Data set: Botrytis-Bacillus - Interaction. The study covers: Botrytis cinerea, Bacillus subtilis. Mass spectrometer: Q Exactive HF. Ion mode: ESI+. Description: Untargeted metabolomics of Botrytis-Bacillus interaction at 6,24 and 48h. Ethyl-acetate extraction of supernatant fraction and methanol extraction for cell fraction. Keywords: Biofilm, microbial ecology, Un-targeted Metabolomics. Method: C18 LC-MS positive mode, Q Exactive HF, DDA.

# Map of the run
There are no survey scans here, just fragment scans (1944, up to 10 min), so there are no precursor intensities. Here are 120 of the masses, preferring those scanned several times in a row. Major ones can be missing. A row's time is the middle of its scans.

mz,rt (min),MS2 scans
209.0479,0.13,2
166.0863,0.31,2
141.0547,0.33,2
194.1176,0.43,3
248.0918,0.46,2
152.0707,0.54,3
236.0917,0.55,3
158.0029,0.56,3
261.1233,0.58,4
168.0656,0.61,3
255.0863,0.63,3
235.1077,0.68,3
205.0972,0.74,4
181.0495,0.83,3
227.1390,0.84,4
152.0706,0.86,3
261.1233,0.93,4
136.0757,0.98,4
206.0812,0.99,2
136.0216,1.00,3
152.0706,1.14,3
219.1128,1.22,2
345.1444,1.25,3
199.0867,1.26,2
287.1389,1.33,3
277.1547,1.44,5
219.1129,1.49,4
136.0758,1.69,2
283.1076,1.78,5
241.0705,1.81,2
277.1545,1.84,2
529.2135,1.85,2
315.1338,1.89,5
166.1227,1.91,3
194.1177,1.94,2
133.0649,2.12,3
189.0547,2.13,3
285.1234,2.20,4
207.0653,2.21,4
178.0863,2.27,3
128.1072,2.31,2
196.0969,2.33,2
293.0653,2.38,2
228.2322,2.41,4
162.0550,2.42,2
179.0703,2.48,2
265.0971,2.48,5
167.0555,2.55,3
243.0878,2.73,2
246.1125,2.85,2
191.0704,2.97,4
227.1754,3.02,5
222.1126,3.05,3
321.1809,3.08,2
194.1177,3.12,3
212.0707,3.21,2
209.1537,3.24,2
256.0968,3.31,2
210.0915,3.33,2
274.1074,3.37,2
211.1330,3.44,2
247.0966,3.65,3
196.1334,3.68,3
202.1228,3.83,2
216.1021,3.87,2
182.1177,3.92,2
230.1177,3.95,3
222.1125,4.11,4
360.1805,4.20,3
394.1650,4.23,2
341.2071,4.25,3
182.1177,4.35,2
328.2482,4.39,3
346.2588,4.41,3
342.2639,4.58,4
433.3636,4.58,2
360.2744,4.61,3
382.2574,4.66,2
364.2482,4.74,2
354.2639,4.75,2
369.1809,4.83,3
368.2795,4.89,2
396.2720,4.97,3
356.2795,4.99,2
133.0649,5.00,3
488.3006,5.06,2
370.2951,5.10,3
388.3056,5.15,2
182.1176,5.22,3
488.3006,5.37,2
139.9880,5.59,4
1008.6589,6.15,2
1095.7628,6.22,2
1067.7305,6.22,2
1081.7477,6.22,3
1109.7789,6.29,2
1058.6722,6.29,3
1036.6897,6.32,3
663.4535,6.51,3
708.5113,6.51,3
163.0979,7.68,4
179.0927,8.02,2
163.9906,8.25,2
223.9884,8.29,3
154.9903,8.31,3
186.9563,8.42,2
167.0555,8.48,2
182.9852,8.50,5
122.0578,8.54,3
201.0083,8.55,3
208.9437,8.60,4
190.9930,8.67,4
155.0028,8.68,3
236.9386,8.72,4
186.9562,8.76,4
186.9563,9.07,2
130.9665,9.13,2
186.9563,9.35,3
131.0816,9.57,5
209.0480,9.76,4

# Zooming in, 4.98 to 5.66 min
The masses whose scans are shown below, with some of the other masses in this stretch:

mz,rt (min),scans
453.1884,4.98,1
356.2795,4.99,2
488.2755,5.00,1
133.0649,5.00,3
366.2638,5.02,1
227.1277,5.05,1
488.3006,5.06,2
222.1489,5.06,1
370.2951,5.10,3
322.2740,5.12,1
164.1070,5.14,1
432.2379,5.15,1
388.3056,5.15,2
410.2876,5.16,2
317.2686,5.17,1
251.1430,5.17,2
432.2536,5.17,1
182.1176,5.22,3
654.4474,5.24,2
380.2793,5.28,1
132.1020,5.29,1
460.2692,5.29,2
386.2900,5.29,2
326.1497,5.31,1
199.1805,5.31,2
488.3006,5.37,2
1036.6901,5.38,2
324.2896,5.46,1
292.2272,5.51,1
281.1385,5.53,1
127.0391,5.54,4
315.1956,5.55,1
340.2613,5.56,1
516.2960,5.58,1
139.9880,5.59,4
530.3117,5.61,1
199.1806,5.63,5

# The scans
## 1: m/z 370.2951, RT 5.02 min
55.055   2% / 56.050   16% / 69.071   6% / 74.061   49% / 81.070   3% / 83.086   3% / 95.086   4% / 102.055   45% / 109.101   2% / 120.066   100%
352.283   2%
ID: [M+H]+ of FA 17:1 amide of threonine, C21H39NO4; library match, given at the level the spectrum supports.
Annotated peaks: 55.055 C4H7+; 56.050 C3H6N+; 69.071 C5H9+; 74.061 C3H8NO+; 81.070 C6H9+; 83.086 C6H11+; 95.086 C7H11+; 102.055 C4H8NO2+; 109.101 C8H13+; 120.066 C4H10NO3+

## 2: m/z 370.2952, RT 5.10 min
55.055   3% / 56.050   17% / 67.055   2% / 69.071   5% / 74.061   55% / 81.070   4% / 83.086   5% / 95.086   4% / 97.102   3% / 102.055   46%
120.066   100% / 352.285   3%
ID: FA 17:1 amide of threonine, C21H39NO4, [M+H]+ (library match). Double-bond position and branching are not determined.
Annotated peaks: 55.055 C4H7+; 56.050 C3H6N+; 67.055 C5H7+; 69.071 C5H9+; 74.061 C3H8NO+; 81.070 C6H9+; 83.086 C6H11+; 95.086 C7H11+; 97.102 C7H13+; 102.055 C4H8NO2+; 120.066 C4H10NO3+; 352.285 C21H38NO3+ (loss of H2O)

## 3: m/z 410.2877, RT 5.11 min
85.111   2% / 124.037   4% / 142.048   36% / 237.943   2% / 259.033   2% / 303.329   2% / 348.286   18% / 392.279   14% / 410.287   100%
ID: C21H41NNaO5+; most likely C21H41NO5 as [M+Na]+. No structure assigned. (p = 0.98).
Chance of each structure for C21H41NO5 [M+Na]+: CCCCCCCCCCCCCCC(O)CC(=O)NC(C(=O)O)C(C)O (in silico): 0.15; other: 0.85
Annotated peaks: 124.037 C4H7NNaO2+; 142.048 C4H9NNaO3+; 392.279 C21H39NNaO4+ (loss of H2O); 410.287 C21H41NNaO5+ (precursor)

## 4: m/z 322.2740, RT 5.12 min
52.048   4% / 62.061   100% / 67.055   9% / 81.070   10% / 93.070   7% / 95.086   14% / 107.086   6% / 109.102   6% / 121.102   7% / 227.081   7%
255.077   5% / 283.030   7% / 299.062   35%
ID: Level 3: NAE 18:3 | C20H35NO2 | [M+H]+.
Annotated peaks: 62.061 C2H8NO+; 67.055 C5H7+; 81.070 C6H9+; 93.070 C7H9+; 95.086 C7H11+; 107.086 C8H11+; 109.102 C8H13+; 121.102 C9H13+

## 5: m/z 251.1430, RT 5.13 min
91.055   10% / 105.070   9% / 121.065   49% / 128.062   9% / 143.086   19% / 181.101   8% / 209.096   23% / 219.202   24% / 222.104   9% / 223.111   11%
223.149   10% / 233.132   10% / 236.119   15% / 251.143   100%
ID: Ion formula C18H19O+; adduct and structure open. (p = 0.99).
Annotated peaks: 91.055 C7H7+; 105.070 C8H9+; 121.065 C8H9O+; 128.062 C10H8+•; 143.086 C11H11+; 181.101 C14H13+ (loss of C4H6O); 209.096 C15H13O+ (loss of C3H6); 222.104 C16H14O+•; 223.111 C16H15O+ (loss of C2H4); 223.149 C17H19+ (loss of CO); 233.132 C18H17+ (loss of H2O); 236.119 C17H16O+•; 251.143 C18H19O+ (precursor)

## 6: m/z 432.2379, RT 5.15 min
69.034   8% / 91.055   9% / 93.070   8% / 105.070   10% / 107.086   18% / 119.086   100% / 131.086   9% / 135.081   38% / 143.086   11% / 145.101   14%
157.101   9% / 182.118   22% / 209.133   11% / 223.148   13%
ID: Ion formula C24H34NO6+; adduct and structure open. (p = 0.95).
Annotated peaks: 69.034 C4H5O+; 91.055 C7H7+; 93.070 C7H9+; 105.070 C8H9+; 107.086 C8H11+; 119.086 C9H11+; 131.086 C10H11+; 135.081 C9H11O+; 143.086 C11H11+; 145.101 C11H13+; 157.101 C12H13+; 182.118 C10H16NO2+; 209.133 C16H17+; 223.148 C17H19+

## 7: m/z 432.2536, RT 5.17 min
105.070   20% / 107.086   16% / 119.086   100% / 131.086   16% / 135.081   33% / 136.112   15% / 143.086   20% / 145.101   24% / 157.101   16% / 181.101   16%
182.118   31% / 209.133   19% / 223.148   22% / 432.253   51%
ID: Ion formula C28H34NO3+; adduct and structure open. (p = 0.94).
Annotated peaks: 105.070 C8H9+; 107.086 C8H11+; 119.086 C9H11+; 131.086 C10H11+; 135.081 C9H11O+; 136.112 C9H14N+; 143.086 C11H11+; 145.101 C11H13+; 157.101 C12H13+; 181.101 C14H13+; 182.118 C10H16NO2+; 209.133 C16H17+; 223.148 C17H19+; 432.253 C28H34NO3+ (precursor)

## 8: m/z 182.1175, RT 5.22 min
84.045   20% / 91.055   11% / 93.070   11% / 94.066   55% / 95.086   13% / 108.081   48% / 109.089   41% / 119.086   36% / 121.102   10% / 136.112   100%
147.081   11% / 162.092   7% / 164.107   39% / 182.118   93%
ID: Ion formula C10H16NO2+; adduct and structure open. May be an in-source fragment. (p = 1.00).
Annotated peaks: 84.045 C4H6NO+ (loss of C6H10O); 91.055 C7H7+ (loss of C3H9NO2); 93.070 C7H9+ (loss of C3H7NO2); 94.066 C6H8N+ (loss of C4H8O2); 95.086 C7H11+ (loss of C3H5NO2); 108.081 C7H10N+ (loss of C3H6O2); 119.086 C9H11+ (loss of CH5NO2); 121.102 C9H13+ (loss of CH3NO2); 136.112 C9H14N+ (loss of CH2O2); 147.081 C10H11O+ (loss of H2O + NH3); 164.107 C10H14NO+ (loss of H2O); 182.118 C10H16NO2+ (precursor)

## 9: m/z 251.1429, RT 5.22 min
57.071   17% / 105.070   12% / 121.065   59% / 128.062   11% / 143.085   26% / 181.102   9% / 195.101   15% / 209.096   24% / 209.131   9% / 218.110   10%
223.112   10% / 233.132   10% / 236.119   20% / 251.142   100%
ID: Ion formula C18H19O+; adduct and structure open. (p = 0.99).
Annotated peaks: 57.071 C4H9+; 105.070 C8H9+; 121.065 C8H9O+; 128.062 C10H8+•; 143.085 C11H11+; 181.102 C14H13+ (loss of C4H6O); 209.096 C15H13O+ (loss of C3H6); 218.110 C17H14+•; 223.112 C16H15O+ (loss of C2H4); 236.119 C17H16O+•; 251.142 C18H19O+ (precursor)

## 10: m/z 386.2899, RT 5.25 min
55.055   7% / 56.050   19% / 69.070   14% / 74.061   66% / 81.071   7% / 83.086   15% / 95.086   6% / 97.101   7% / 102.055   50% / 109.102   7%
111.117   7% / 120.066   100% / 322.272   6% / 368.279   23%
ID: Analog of FA 15:1 amide of threonine; mass difference +44.0262, +C2H4O. That gives C21H39NO5 ([M+H]+).
Annotated peaks: 55.055 C4H7+; 56.050 C3H6N+; 69.070 C5H9+; 74.061 C3H8NO+; 81.071 C6H9+; 83.086 C6H11+; 95.086 C7H11+; 97.101 C7H13+; 102.055 C4H8NO2+; 109.102 C8H13+; 120.066 C4H10NO3+

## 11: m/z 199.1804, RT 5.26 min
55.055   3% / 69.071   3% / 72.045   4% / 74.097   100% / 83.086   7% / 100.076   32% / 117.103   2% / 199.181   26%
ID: C11H23N2O+; most likely C11H22N2O as [M+H]+. No structure assigned. (p = 0.96). Class: Organic carbonic acids and derivatives.
Chance of each structure for C11H22N2O [M+H]+: 3-cyclohexyl-1,1-diethylurea, CCN(CC)C(=O)NC1CCCCC1: 0.20; other: 0.80
Annotated peaks: 74.097 C4H12N+; 83.086 C6H11+; 100.076 C5H10NO+ (loss of C6H13N); 199.181 C11H23N2O+ (precursor)

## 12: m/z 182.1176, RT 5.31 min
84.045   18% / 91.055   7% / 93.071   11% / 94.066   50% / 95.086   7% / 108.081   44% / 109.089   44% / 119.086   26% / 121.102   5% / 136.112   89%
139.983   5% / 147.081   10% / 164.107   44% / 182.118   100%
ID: Ion formula C10H16NO2+; adduct and structure open. (p = 1.00).
Annotated peaks: 84.045 C4H6NO+ (loss of C6H10O); 91.055 C7H7+ (loss of C3H9NO2); 93.071 C7H9+ (loss of C3H7NO2); 94.066 C6H8N+ (loss of C4H8O2); 95.086 C7H11+ (loss of C3H5NO2); 108.081 C7H10N+ (loss of C3H6O2); 119.086 C9H11+ (loss of CH5NO2); 121.102 C9H13+ (loss of CH3NO2); 136.112 C9H14N+ (loss of CH2O2); 147.081 C10H11O+ (loss of H2O + NH3); 164.107 C10H14NO+ (loss of H2O); 182.118 C10H16NO2+ (precursor)

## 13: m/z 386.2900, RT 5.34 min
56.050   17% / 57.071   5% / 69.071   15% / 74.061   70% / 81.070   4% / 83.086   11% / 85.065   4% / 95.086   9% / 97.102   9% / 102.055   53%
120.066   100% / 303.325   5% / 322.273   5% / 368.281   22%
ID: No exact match. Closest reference: FA 16:1 amide of threonine ([M+H]+ 356.2795), shifted by +30.0106 (+CH2O). Formula C21H39NO5, [M+H]+.
Annotated peaks: 56.050 C3H6N+; 57.071 C4H9+; 69.071 C5H9+; 74.061 C3H8NO+; 81.070 C6H9+; 83.086 C6H11+; 85.065 C5H9O+; 95.086 C7H11+; 97.102 C7H13+; 102.055 C4H8NO2+; 120.066 C4H10NO3+; 368.281 C21H38NO4+ (loss of H2O)

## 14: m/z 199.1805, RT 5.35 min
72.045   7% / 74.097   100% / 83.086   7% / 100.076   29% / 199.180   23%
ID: Ion formula C11H23N2O+; adduct and structure open. May be an in-source fragment. (p = 1.00).
Annotated peaks: 72.045 C3H6NO+; 74.097 C4H12N+; 83.086 C6H11+; 100.076 C5H10NO+ (loss of C6H13N); 199.180 C11H23N2O+ (precursor)

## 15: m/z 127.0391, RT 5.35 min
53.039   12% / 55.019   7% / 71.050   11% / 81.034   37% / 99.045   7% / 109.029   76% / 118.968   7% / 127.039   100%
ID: Ion formula C6H7O3+; adduct and structure open. (p = 1.00).
Annotated peaks: 53.039 C4H5+ (loss of C2H2O3); 55.019 C3H3O+ (loss of C3H4O2); 71.050 C4H7O+ (loss of C2O2); 81.034 C5H5O+ (loss of CH2O2); 99.045 C5H7O2+ (loss of CO); 109.029 C6H5O2+ (loss of H2O); 127.039 C6H7O3+ (precursor)

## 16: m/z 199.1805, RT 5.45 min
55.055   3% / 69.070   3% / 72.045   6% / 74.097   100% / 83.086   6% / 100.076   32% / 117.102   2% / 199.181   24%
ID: Ion formula C11H23N2O+; adduct and structure open. (p = 1.00). Class: Organic carbonic acids and derivatives. May be an in-source fragment.
Annotated peaks: 72.045 C3H6NO+; 74.097 C4H12N+; 83.086 C6H11+; 100.076 C5H10NO+ (loss of C6H13N); 199.181 C11H23N2O+ (precursor)

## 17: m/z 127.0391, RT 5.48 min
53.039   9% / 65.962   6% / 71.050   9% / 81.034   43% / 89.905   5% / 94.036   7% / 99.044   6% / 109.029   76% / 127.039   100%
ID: Ion formula C6H7O3+; adduct and structure open. (p = 1.00).
Annotated peaks: 53.039 C4H5+ (loss of C2H2O3); 71.050 C4H7O+ (loss of C2O2); 81.034 C5H5O+ (loss of CH2O2); 99.044 C5H7O2+ (loss of CO); 109.029 C6H5O2+ (loss of H2O); 127.039 C6H7O3+ (precursor)

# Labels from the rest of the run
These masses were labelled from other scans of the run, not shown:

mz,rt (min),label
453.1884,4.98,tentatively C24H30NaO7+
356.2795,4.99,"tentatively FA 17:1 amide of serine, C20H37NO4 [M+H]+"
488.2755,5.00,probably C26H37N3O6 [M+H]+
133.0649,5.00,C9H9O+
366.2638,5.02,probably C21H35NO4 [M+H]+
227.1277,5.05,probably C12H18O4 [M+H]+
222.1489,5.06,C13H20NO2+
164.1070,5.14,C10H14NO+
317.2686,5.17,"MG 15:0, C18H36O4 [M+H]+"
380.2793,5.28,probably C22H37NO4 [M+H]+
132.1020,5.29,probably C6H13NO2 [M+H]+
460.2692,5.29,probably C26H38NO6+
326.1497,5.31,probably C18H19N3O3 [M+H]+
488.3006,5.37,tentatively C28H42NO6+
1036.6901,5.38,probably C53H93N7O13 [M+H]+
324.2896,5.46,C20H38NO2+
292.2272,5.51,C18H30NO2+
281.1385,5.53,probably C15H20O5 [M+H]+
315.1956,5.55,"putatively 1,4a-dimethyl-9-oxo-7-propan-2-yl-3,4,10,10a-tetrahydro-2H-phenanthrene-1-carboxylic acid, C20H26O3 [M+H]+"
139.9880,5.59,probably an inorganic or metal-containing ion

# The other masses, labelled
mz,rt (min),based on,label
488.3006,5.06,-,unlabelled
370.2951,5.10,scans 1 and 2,"putatively FA 17:1 amide of threonine, C21H39NO4 [M+H]+"
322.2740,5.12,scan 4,"NAE 18:3, C20H35NO2 [M+H]+"
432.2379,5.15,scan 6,C24H34NO6+
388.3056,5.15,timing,probably [M+H]+ of the molecule that gives 410.2876 (C21H41NO5)
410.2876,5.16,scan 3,probably C21H41NO5 [M+Na]+
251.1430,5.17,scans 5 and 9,C18H19O+
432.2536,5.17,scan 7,C28H34NO3+
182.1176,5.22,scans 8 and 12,C10H16NO2+
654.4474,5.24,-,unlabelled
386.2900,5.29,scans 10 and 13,probably C21H39NO5 [M+H]+
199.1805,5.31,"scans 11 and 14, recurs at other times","probably C11H22N2O [M+H]+ (perhaps background, or a peak's tail)"
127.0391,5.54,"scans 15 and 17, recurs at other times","C6H7O3+ (perhaps background, or a peak's tail)"
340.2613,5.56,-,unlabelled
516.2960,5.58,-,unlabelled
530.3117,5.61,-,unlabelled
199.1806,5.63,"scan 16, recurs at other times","C11H23N2O+ (perhaps background, or a peak's tail)"

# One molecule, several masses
- At 5.16 min, 2 masses probably come from one molecule, C21H41NO5: 410.2876 [M+Na]+ and 388.3056 [M+H]+.